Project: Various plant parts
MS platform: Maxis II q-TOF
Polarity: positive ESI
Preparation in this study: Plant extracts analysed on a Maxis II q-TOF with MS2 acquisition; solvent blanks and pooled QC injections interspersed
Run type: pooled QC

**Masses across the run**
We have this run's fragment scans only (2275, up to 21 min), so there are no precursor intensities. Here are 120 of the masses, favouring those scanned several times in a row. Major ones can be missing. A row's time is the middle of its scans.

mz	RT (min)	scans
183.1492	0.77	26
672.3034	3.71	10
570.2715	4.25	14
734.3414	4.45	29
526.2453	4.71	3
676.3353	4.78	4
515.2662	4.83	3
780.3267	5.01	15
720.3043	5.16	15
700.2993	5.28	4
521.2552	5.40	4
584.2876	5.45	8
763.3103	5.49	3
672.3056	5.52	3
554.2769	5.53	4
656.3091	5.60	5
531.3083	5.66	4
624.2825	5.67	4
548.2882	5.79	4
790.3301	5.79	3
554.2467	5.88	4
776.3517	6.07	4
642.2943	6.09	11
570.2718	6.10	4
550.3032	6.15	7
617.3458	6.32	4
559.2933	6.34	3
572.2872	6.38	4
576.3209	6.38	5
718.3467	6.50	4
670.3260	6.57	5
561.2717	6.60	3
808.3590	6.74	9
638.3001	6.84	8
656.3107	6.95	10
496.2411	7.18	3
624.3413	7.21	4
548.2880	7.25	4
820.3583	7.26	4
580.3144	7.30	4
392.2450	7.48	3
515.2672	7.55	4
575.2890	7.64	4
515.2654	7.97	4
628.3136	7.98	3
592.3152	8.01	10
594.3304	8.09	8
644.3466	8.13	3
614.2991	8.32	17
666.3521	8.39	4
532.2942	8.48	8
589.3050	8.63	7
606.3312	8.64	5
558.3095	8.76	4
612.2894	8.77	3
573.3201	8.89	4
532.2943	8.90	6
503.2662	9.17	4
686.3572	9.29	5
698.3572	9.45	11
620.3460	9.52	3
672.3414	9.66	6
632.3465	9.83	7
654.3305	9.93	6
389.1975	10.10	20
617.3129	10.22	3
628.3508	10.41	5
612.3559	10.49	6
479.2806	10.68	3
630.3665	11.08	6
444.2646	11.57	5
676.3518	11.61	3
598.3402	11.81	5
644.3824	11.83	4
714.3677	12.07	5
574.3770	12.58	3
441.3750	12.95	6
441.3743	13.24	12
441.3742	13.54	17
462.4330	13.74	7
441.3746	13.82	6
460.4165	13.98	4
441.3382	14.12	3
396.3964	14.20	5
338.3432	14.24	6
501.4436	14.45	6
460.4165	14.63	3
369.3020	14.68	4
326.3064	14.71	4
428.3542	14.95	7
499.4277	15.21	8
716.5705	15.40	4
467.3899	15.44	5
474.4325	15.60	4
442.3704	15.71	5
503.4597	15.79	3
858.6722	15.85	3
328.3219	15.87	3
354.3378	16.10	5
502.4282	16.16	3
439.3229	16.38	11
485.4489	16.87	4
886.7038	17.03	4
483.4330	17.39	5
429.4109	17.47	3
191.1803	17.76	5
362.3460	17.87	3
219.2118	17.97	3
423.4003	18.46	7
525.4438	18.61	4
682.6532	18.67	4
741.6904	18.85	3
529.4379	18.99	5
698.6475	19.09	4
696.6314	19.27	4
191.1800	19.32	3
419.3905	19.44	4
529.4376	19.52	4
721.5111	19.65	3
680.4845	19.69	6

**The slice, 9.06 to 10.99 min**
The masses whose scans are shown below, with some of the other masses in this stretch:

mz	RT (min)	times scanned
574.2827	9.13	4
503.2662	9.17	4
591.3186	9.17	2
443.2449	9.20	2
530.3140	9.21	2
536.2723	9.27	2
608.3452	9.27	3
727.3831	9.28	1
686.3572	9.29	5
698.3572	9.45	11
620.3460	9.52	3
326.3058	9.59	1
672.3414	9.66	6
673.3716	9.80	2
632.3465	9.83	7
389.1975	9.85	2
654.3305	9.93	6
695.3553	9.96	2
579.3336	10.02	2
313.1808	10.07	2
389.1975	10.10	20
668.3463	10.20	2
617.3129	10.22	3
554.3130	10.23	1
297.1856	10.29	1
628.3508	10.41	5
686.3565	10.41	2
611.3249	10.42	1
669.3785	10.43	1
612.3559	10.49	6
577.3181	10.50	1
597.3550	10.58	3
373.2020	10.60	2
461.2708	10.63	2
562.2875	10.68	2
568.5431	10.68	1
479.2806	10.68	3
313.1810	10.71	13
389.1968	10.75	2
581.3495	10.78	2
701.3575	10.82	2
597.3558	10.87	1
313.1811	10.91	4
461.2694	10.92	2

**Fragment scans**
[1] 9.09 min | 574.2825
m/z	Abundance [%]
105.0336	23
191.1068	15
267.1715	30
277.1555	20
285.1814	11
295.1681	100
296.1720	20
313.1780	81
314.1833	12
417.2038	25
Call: [M+NH4]+ of C34H36O7; a weak lead is Ingenol 3,20-dibenzoate, CC1=CC23C(=O)C(C=C(COC(=O)c4ccccc4)C(O)C2(O)C1OC(=O)c1ccccc1)C1C(CC3C)C1(C)C or something close to it. Estimated probability 0.50. Likely class: Prenol lipids.
Assigned peaks:
  417.2038 C27H29O4+ (loss of C7H11NO3)
  313.1780 C20H25O3+
  295.1681 C20H23O2+
  285.1814 C19H25O2+
  277.1555 C20H21O+
  267.1715 C19H23O+
  191.1068 C12H15O2+
  105.0336 C7H5O+
Chance of each structure for C34H36O7 [M+NH4]+:
  Ingenol 3,20-dibenzoate, CC1=CC23C(=O)C(C=C(COC(=O)c4ccccc4)C(O)C2(O)C1OC(=O)c1ccccc1)C1C(CC3C)C1(C)C (11%)
  other (89%)

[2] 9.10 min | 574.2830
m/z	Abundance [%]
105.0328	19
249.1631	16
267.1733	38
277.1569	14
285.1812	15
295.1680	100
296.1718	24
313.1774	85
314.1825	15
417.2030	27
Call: [M+NH4]+ of C34H36O7; a weak lead is Ingenol 3,20-dibenzoate, CC1=CC23C(=O)C(C=C(COC(=O)c4ccccc4)C(O)C2(O)C1OC(=O)c1ccccc1)C1C(CC3C)C1(C)C or something close to it. Estimated probability 0.50. Likely class: Prenol lipids.
Assigned peaks:
  417.2030 C27H29O4+ (loss of C7H11NO3)
  313.1774 C20H25O3+
  295.1680 C20H23O2+
  285.1812 C19H25O2+
  277.1569 C20H21O+
  267.1733 C19H23O+
  249.1631 C19H21+
  105.0328 C7H5O+
Chance of each structure for C34H36O7 [M+NH4]+:
  Ingenol 3,20-dibenzoate, CC1=CC23C(=O)C(C=C(COC(=O)c4ccccc4)C(O)C2(O)C1OC(=O)c1ccccc1)C1C(CC3C)C1(C)C (11%)
  other (89%)

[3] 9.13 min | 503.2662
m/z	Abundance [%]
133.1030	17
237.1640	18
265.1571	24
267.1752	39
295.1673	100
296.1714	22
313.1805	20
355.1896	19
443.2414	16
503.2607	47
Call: Composition C28H39O8+; not identified further. This scan alone may not settle the call. Estimated probability 0.93.
Assigned peaks:
  503.2607 C28H39O8+ precursor
  443.2414 C26H35O6+ (loss of C2H4O2)
  355.1896 C22H27O4+ (loss of C6H12O4)
  313.1805 C20H25O3+ (loss of C8H14O5)
  295.1673 C20H23O2+
  267.1752 C19H23O+
  265.1571 C19H21O+
  237.1640 C18H21+

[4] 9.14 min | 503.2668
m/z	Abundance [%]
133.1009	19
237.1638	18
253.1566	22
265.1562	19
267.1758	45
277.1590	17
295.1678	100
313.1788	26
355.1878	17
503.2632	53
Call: Composition C28H39O8+; not identified further. Estimated probability 0.94. Likely class: Prenol lipids. This scan alone may not settle the call.
Assigned peaks:
  503.2632 C28H39O8+ precursor
  355.1878 C22H27O4+ (loss of C6H12O4)
  313.1788 C20H25O3+ (loss of C8H14O5)
  295.1678 C20H23O2+
  277.1590 C20H21O+
  267.1758 C19H23O+
  265.1562 C19H21O+
  253.1566 C18H21O+
  237.1638 C18H21+
  133.1009 C10H13+

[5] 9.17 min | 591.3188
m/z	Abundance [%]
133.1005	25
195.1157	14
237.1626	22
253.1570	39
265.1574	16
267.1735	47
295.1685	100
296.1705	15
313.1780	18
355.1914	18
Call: Ion C32H47O10+, likely [M+H]+ of C32H46O10; structure open. Estimated probability 0.88.
Assigned peaks:
  313.1780 C20H25O3+
  295.1685 C20H23O2+
  267.1735 C19H23O+
  265.1574 C19H21O+
  253.1570 C18H21O+
  237.1626 C18H21+
  195.1157 C15H15+
  133.1005 C10H13+

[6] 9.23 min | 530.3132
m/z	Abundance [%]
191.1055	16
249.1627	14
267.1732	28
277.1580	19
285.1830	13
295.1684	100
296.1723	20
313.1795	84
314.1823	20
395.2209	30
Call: No confident match or formula.

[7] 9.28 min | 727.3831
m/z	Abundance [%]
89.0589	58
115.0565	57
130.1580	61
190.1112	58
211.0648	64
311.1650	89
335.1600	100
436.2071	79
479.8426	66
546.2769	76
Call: Best ion formula, uncertain: C39H55N2O11+. Another ion of the same compound would help confirm this. Estimated probability 0.85.
Assigned peaks:
  311.1650 C20H23O3+
  130.1580 C8H20N+

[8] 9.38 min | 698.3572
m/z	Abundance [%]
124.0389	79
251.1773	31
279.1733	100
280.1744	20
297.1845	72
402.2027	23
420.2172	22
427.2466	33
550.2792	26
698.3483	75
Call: Ion C38H52NO11+, likely [M+H]+ of C38H51NO11; structure open. Estimated probability 0.85.
Assigned peaks:
  698.3483 C38H52NO11+ precursor
  550.2792 C32H40NO7+ (loss of C6H12O4)
  427.2466 C26H35O5+
  297.1845 C20H25O2+
  279.1733 C20H23O+
  251.1773 C19H23+
  124.0389 C6H6NO2+

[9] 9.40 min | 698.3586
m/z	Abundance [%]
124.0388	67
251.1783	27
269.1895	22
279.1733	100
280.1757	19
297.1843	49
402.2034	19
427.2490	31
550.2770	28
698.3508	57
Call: Ion C38H52NO11+, likely [M+H]+ of C38H51NO11; structure open. Estimated probability 0.85.
Assigned peaks:
  698.3508 C38H52NO11+ precursor
  550.2770 C32H40NO7+ (loss of C6H12O4)
  402.2034 C26H28NO3+
  297.1843 C20H25O2+
  279.1733 C20H23O+
  269.1895 C19H25O+
  251.1783 C19H23+
  124.0388 C6H6NO2+

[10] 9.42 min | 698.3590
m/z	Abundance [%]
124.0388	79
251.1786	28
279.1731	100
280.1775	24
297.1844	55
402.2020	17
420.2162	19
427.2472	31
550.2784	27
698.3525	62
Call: Ion C38H52NO11+, likely [M+H]+ of C38H51NO11; structure open. Estimated probability 0.85.
Assigned peaks:
  698.3525 C38H52NO11+ precursor
  550.2784 C32H40NO7+ (loss of C6H12O4)
  427.2472 C26H35O5+
  420.2162 C26H30NO4+
  297.1844 C20H25O2+
  279.1731 C20H23O+
  251.1786 C19H23+
  124.0388 C6H6NO2+

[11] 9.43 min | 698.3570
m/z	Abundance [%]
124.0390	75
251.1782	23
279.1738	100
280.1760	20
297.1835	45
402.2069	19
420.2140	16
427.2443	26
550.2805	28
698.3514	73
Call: Ion C38H52NO11+, likely [M+H]+ of C38H51NO11; structure open. Estimated probability 0.85.
Assigned peaks:
  698.3514 C38H52NO11+ precursor
  550.2805 C32H40NO7+ (loss of C6H12O4)
  427.2443 C26H35O5+
  420.2140 C26H30NO4+
  297.1835 C20H25O2+
  279.1738 C20H23O+
  251.1782 C19H23+
  124.0390 C6H6NO2+

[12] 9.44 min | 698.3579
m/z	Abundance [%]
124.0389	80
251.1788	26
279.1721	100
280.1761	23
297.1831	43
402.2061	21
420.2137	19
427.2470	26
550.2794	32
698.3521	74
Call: Ion C38H52NO11+, likely [M+H]+ of C38H51NO11; structure open. Estimated probability 0.85.
Assigned peaks:
  698.3521 C38H52NO11+ precursor
  550.2794 C32H40NO7+ (loss of C6H12O4)
  427.2470 C26H35O5+
  420.2137 C26H30NO4+
  402.2061 C26H28NO3+
  297.1831 C20H25O2+
  279.1721 C20H23O+
  251.1788 C19H23+
  124.0389 C6H6NO2+

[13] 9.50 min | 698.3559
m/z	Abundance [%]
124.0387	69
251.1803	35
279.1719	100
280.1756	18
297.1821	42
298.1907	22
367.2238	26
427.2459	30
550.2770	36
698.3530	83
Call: Ion C38H52NO11+, likely [M+H]+ of C38H51NO11; structure open. Estimated probability 0.84.
Assigned peaks:
  698.3530 C38H52NO11+ precursor
  550.2770 C32H40NO7+ (loss of C6H12O4)
  427.2459 C26H35O5+
  367.2238 C24H31O3+
  297.1821 C20H25O2+
  279.1719 C20H23O+
  251.1803 C19H23+
  124.0387 C6H6NO2+

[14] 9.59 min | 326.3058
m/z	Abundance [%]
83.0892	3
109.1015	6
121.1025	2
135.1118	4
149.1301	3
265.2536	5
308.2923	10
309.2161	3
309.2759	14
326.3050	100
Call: Tentatively the lipid NAE 18:1 (C20H39NO2, [M+H]+). Estimated probability 0.51.
Assigned peaks:
  326.3050 C20H40NO2+ precursor
  309.2759 C20H37O2+ (loss of NH3)
  308.2923 C20H38NO+ (loss of H2O)
  265.2536 C18H33O+ (loss of C2H7NO)
  121.1025 C9H13+
  109.1015 C8H13+

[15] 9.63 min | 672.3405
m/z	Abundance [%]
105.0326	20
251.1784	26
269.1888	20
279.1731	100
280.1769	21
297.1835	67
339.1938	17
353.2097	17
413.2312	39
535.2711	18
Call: Ion C36H50NO11+, likely [M+NH4]+ of C36H46O11; structure open. Estimated probability 0.86.
Assigned peaks:
  535.2711 C32H39O7+ (loss of C4H11NO4)
  413.2312 C25H33O5+
  353.2097 C23H29O3+
  339.1938 C22H27O3+
  297.1835 C20H25O2+
  279.1731 C20H23O+
  269.1888 C19H25O+
  251.1784 C19H23+
  105.0326 C7H5O+
Chance of each structure for C36H46O11 [M+NH4]+:
  Euphorbiaproliferin I, CCC(=O)OC1C(C)CC2(OC(C)=O)C1C(OC(C)=O)C13COC(C)(C2OC(=O)c2ccccc2)C1C1C(CC3OC(C)=O)C1(C)C (12%)
  other (88%)

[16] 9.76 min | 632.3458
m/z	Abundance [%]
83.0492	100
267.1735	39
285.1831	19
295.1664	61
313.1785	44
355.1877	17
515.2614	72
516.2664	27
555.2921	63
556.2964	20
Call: [M+NH4]+ of C34H46O10; a weak lead is CC=C(C)C(=O)OC1C(C)C(=O)C23CC(C)C(OC(C)=O)C2(C=C(C)C(OC(C)=O)C(OC(=O)C(C)=CC)C2C1C2(C)C)O3 or something close to it. Estimated probability 0.51. Likely class: Prenol lipids.
Assigned peaks:
  555.2921 C32H43O8+ (loss of C2H7NO2)
  515.2614 C29H39O8+ (loss of C5H11NO2)
  355.1877 C22H27O4+
  313.1785 C20H25O3+
  295.1664 C20H23O2+
  285.1831 C19H25O2+
  267.1735 C19H23O+
  83.0492 C5H7O+

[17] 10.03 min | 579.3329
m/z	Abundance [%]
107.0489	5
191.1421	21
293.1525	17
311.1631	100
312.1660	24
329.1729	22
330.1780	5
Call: Best ion formula, uncertain: C35H47O7+. Another ion of the same compound would help confirm this. Estimated probability 0.58.
Assigned peaks:
  329.1729 C20H25O4+
  311.1631 C20H23O3+
  293.1525 C20H21O2+
  191.1421 C13H19O+
  107.0489 C7H7O+

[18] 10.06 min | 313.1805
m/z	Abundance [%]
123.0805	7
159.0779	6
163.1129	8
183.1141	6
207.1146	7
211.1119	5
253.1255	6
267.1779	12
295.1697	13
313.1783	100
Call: Ion C20H25O3+, likely [M+H]+ of C20H24O3; structure open. Estimated probability 0.72.
Assigned peaks:
  313.1783 C20H25O3+ precursor
  295.1697 C20H23O2+ (loss of H2O)
  211.1119 C15H15O+ (loss of C5H10O2)
  207.1146 C16H15+ (loss of C4H10O3)
  163.1129 C11H15O+ (loss of C9H10O2)
  123.0805 C8H11O+ (loss of C12H14O2)

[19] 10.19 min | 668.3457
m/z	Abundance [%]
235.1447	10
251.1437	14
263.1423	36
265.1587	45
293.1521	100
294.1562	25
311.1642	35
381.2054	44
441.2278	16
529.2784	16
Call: Ion C37H50NO10+, likely [M+NH4]+ of C37H46O10; structure open. Estimated probability 0.87. Likely class: Prenol lipids.
Assigned peaks:
  529.2784 C30H41O8+ (loss of C7H9NO2)
  441.2278 C26H33O6+
  381.2054 C24H29O4+
  311.1642 C20H23O3+
  293.1521 C20H21O2+
  265.1587 C19H21O+
  263.1423 C19H19O+
  251.1437 C18H19O+

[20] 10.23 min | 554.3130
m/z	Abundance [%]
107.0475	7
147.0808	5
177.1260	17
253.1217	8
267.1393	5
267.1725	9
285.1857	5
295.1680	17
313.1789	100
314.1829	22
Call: Ion C32H44NO7+, likely [M+NH4]+ of C32H40O7; structure open. Estimated probability 0.76.
Assigned peaks:
  313.1789 C20H25O3+
  295.1680 C20H23O2+
  285.1857 C19H25O2+
  267.1725 C19H23O+
  267.1393 C18H19O2+
  253.1217 C17H17O2+
  177.1260 C12H17O+
  147.0808 C10H11O+
  107.0475 C7H7O+

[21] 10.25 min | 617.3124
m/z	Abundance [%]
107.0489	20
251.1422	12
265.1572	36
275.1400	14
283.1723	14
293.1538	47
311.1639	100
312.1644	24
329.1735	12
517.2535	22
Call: Ion C35H46NaO8+, likely [M+Na]+ of C35H46O8; structure open. Another ion of the same compound would help confirm this. Estimated probability 0.86.
Assigned peaks:
  283.1723 C12H27O7+
  107.0489 C7H7O+

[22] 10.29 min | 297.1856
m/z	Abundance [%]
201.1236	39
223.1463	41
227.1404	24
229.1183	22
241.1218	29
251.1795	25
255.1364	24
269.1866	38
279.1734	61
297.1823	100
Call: Best ion formula, uncertain: C20H25O2+. Estimated probability 0.82.
Assigned peaks:
  297.1823 C20H25O2+ precursor
  279.1734 C20H23O+ (loss of H2O)
  269.1866 C19H25O+ (loss of CO)
  255.1364 C17H19O2+ (loss of C3H6)
  251.1795 C19H23+ (loss of CH2O2)
  241.1218 C16H17O2+ (loss of C4H8)
  227.1404 C16H19O+ (loss of C4H6O)
  223.1463 C17H19+ (loss of C3H6O2)
Chance of each structure for C20H24O2 [M+H]+:
  Jatropholone A, C=C1CCC2C(c3c(C)c(O)c4c(c31)C(=O)C(C)C4)C2(C)C (15%)
  other (85%)

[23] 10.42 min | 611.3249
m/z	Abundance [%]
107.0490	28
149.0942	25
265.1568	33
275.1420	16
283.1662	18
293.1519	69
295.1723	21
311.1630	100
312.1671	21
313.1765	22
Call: Ion C35H47O9+, likely [M+H]+ of C35H46O9; structure open. Estimated probability 0.86. Likely class: Prenol lipids.
Assigned peaks:
  313.1765 C20H25O3+
  311.1630 C20H23O3+
  295.1723 C13H27O7+
  293.1519 C20H21O2+
  283.1662 C19H23O2+
  275.1420 C20H19O+
  265.1568 C19H21O+
  149.0942 C10H13O+
  107.0490 C7H7O+

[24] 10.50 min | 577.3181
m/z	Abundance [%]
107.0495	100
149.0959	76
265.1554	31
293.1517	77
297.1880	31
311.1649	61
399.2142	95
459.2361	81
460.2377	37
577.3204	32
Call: Ranked ion formulas (unconfirmed): C35H45O7+ 0.23.

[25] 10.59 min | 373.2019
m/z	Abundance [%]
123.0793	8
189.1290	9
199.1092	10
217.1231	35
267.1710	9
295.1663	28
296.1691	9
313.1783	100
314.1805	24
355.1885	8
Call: Ion C22H29O5+, likely [M+H]+ of C22H28O5; structure open. Estimated probability 0.82.
Assigned peaks:
  355.1885 C22H27O4+ (loss of H2O)
  313.1783 C20H25O3+ (loss of C2H4O2)
  295.1663 C20H23O2+ (loss of C2H6O3)
  267.1710 C19H23O+ (loss of C3H6O4)
  217.1231 C14H17O2+ (loss of C8H12O3)
  199.1092 C14H15O+ (loss of C8H14O4)
  189.1290 C13H17O+ (loss of C9H12O4)
  123.0793 C8H11O+

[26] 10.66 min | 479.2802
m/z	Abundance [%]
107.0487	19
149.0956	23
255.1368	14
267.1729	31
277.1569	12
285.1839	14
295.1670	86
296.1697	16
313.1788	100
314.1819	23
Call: Ion C30H39O5+, likely [M+H]+ of C30H38O5; structure open. Estimated probability 0.78. Likely class: Prenol lipids.
Assigned peaks:
  313.1788 C20H25O3+ (loss of C10H14O2)
  295.1670 C20H23O2+ (loss of C10H16O3)
  285.1839 C19H25O2+ (loss of C11H14O3)
  277.1569 C20H21O+
  267.1729 C19H23O+
  255.1368 C17H19O2+
  149.0956 C10H13O+
  107.0487 C7H7O+

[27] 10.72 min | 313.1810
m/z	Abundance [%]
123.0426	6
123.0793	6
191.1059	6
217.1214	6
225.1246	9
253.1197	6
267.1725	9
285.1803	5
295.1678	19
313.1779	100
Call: Best ion formula, uncertain: C20H25O3+. Estimated probability 0.74.
Assigned peaks:
  313.1779 C20H25O3+ precursor
  295.1678 C20H23O2+ (loss of H2O)
  267.1725 C19H23O+ (loss of CH2O2)
  253.1197 C17H17O2+ (loss of C3H8O)
  225.1246 C16H17O+ (loss of C4H8O2)
  217.1214 C14H17O2+ (loss of C6H8O)
  191.1059 C12H15O2+ (loss of C8H10O)
  123.0793 C8H11O+ (loss of C12H14O2)
  123.0426 C7H7O2+ (loss of C13H18O)

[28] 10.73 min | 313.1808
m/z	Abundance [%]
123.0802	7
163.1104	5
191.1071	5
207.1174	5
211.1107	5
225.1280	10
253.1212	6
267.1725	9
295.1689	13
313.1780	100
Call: Best ion formula, uncertain: C20H25O3+. Estimated probability 0.76.
Assigned peaks:
  313.1780 C20H25O3+ precursor
  295.1689 C20H23O2+ (loss of H2O)
  267.1725 C19H23O+ (loss of CH2O2)
  253.1212 C17H17O2+ (loss of C3H8O)
  225.1280 C16H17O+ (loss of C4H8O2)
  211.1107 C15H15O+ (loss of C5H10O2)
  207.1174 C16H15+ (loss of C4H10O3)
  191.1071 C12H15O2+ (loss of C8H10O)
  163.1104 C11H15O+ (loss of C9H10O2)
  123.0802 C8H11O+ (loss of C12H14O2)

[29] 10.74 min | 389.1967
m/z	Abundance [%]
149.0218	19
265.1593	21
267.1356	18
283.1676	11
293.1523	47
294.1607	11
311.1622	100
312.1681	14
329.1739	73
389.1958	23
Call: Ion C22H29O6+, likely [M+H]+ of C22H28O6; structure open. Estimated probability 0.91. Likely class: Prenol lipids.
Assigned peaks:
  389.1958 C22H29O6+ precursor
  329.1739 C20H25O4+ (loss of C2H4O2)
  311.1622 C20H23O3+ (loss of C2H6O3)
  293.1523 C20H21O2+
  283.1676 C19H23O2+ (loss of C3H6O4)
  267.1356 C18H19O2+ (loss of C4H10O4)
  265.1593 C19H21O+ (loss of C3H8O5)
  149.0218 C8H5O3+

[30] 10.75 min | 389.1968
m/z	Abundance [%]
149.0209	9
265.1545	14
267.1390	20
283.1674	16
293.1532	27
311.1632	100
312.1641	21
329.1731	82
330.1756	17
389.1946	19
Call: Ion C22H29O6+, likely [M+H]+ of C22H28O6; structure open. Estimated probability 0.91. Likely class: Prenol lipids.
Assigned peaks:
  389.1946 C22H29O6+ precursor
  329.1731 C20H25O4+ (loss of C2H4O2)
  311.1632 C20H23O3+ (loss of C2H6O3)
  293.1532 C20H21O2+
  283.1674 C19H23O2+ (loss of C3H6O4)
  267.1390 C18H19O2+ (loss of C4H10O4)

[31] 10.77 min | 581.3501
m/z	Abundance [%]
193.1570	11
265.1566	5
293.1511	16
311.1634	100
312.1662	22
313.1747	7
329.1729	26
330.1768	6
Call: Composition C35H49O7+; not identified further. Estimated probability 0.98.
Assigned peaks:
  329.1729 C20H25O4+
  311.1634 C20H23O3+
  293.1511 C20H21O2+
  265.1566 C19H21O+
  193.1570 C13H21O+

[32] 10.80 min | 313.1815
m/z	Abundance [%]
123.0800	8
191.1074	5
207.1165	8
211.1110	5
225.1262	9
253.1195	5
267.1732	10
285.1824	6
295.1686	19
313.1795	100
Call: Best ion formula, uncertain: C20H25O3+. Estimated probability 0.74.
Assigned peaks:
  313.1795 C20H25O3+ precursor
  295.1686 C20H23O2+ (loss of H2O)
  285.1824 C19H25O2+ (loss of CO)
  267.1732 C19H23O+ (loss of CH2O2)
  253.1195 C17H17O2+ (loss of C3H8O)
  225.1262 C16H17O+ (loss of C4H8O2)
  211.1110 C15H15O+ (loss of C5H10O2)
  207.1165 C16H15+ (loss of C4H10O3)
  191.1074 C12H15O2+ (loss of C8H10O)
  123.0800 C8H11O+ (loss of C12H14O2)

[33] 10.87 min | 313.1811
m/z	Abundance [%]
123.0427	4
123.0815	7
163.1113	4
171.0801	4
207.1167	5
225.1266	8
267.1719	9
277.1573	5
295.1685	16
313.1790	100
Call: Best ion formula, uncertain: C20H25O3+. Estimated probability 0.76.
Assigned peaks:
  313.1790 C20H25O3+ precursor
  295.1685 C20H23O2+ (loss of H2O)
  277.1573 C20H21O+ (loss of 2 H2O)
  267.1719 C19H23O+ (loss of CH2O2)
  225.1266 C16H17O+ (loss of C4H8O2)
  207.1167 C16H15+ (loss of C4H10O3)
  171.0801 C12H11O+ (loss of C8H14O2)
  163.1113 C11H15O+ (loss of C9H10O2)
  123.0815 C8H11O+ (loss of C12H14O2)
  123.0427 C7H7O2+ (loss of C13H18O)

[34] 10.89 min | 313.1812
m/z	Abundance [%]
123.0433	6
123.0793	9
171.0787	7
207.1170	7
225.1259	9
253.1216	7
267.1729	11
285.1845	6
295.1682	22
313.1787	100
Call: Best ion formula, uncertain: C20H25O3+. Estimated probability 0.76.
Assigned peaks:
  313.1787 C20H25O3+ precursor
  295.1682 C20H23O2+ (loss of H2O)
  285.1845 C19H25O2+ (loss of CO)
  267.1729 C19H23O+ (loss of CH2O2)
  253.1216 C17H17O2+ (loss of C3H8O)
  225.1259 C16H17O+ (loss of C4H8O2)
  207.1170 C16H15+ (loss of C4H10O3)
  171.0787 C12H11O+ (loss of C8H14O2)
  123.0793 C8H11O+ (loss of C12H14O2)
  123.0433 C7H7O2+ (loss of C13H18O)

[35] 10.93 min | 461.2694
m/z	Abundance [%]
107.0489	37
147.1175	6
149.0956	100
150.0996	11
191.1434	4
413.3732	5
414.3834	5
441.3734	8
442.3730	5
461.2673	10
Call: Composition C30H37O4+; not identified further. Another ion of the same compound would help confirm this. Estimated probability 0.95.
Assigned peaks:
  461.2673 C30H37O4+ precursor
  191.1434 C13H19O+
  149.0956 C10H13O+
  147.1175 C11H15+
  107.0489 C7H7O+

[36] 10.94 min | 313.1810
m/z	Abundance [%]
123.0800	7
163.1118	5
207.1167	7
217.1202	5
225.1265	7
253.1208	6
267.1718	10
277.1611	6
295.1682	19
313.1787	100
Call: Best ion formula, uncertain: C20H25O3+. Estimated probability 0.76.
Assigned peaks:
  313.1787 C20H25O3+ precursor
  295.1682 C20H23O2+ (loss of H2O)
  277.1611 C20H21O+ (loss of 2 H2O)
  267.1718 C19H23O+ (loss of CH2O2)
  253.1208 C17H17O2+ (loss of C3H8O)
  225.1265 C16H17O+ (loss of C4H8O2)
  217.1202 C14H17O2+ (loss of C6H8O)
  207.1167 C16H15+ (loss of C4H10O3)
  163.1118 C11H15O+ (loss of C9H10O2)
  123.0800 C8H11O+ (loss of C12H14O2)

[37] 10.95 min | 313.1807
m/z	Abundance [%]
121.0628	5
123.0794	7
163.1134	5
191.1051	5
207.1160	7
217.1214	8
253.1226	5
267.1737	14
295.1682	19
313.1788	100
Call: Composition C20H25O3+; not identified further. Estimated probability 0.95.
Assigned peaks:
  313.1788 C20H25O3+ precursor
  295.1682 C20H23O2+ (loss of H2O)
  267.1737 C19H23O+ (loss of CH2O2)
  253.1226 C17H17O2+ (loss of C3H8O)
  217.1214 C14H17O2+ (loss of C6H8O)
  207.1160 C16H15+ (loss of C4H10O3)
  191.1051 C12H15O2+ (loss of C8H10O)
  123.0794 C8H11O+ (loss of C12H14O2)
  121.0628 C8H9O+ (loss of C12H16O2)

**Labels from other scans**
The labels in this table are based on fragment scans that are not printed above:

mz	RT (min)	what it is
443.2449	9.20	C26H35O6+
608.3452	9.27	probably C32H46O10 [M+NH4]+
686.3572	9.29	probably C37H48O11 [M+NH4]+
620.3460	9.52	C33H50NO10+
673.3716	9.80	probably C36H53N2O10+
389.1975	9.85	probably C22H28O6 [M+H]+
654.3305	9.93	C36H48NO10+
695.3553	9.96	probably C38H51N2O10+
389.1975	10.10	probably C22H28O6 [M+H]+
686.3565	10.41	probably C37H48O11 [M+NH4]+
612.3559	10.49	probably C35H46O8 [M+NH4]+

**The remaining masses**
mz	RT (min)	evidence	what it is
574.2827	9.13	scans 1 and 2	tentatively Ingenol 3,20-dibenzoate or an isomer, C34H36O7 [M+NH4]+
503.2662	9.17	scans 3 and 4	probably C28H39O8+
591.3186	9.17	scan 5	probably C32H46O10 [M+H]+
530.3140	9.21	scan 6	unassigned
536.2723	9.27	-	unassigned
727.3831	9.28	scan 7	tentatively C39H55N2O11+
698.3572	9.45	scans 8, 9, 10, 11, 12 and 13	probably C38H51NO11 [M+H]+
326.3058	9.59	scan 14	tentatively NAE 18:1, C20H39NO2 [M+H]+
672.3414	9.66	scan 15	probably C36H46O11 [M+NH4]+
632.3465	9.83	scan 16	tentatively CC=C(C)C(=O)OC1C(C)C(=O)C23CC(C)C(OC(C)=O)C2(C=C(C)C(OC(C)=O)C(OC(=O)C(C)=CC)C2C1C2(C)C)O3 or an isomer, C34H46O10 [M+NH4]+
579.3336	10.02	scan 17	tentatively C35H47O7+
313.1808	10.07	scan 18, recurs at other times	probably C20H24O3 [M+H]+ (perhaps background, or a peak's tail)
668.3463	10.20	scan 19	probably C37H46O10 [M+NH4]+
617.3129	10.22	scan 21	probably C35H46O8 [M+Na]+
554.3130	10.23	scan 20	probably C32H40O7 [M+NH4]+
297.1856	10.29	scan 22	tentatively C20H25O2+
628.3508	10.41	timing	probably [M+NH4]+ of the molecule that gives 611.3249 (C35H46O9)
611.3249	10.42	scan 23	probably C35H46O9 [M+H]+
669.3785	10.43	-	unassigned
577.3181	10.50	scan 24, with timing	probably [M+H-H2O]+ of the molecule that gives 612.3559 (C35H46O8)
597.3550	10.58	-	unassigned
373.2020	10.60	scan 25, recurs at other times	probably C22H28O5 [M+H]+ (perhaps background, or a peak's tail)
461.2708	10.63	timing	probably [M+H-H2O]+ of the molecule that gives 479.2806 (C30H38O5)
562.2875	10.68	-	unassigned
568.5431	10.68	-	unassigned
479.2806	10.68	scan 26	probably C30H38O5 [M+H]+
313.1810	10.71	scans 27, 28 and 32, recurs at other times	tentatively C20H25O3+ (perhaps background, or a peak's tail)
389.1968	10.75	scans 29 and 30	probably C22H28O6 [M+H]+
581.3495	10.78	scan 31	C35H49O7+
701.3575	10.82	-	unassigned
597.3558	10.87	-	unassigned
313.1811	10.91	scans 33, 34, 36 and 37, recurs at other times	tentatively C20H25O3+ (perhaps background, or a peak's tail)
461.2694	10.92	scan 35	probably C30H37O4+

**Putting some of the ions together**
- At 10.42 min, 2 masses probably come from one molecule, C35H46O9: 611.3249 [M+H]+ and 628.3508 [M+NH4]+.
- At 10.49 min, 2 masses probably come from one molecule, C35H46O8: 612.3559 [M+NH4]+ and 577.3181 [M+H-H2O]+.
- At 10.68 min, 2 masses probably come from one molecule, C30H38O5: 479.2806 [M+H]+ and 461.2708 [M+H-H2O]+.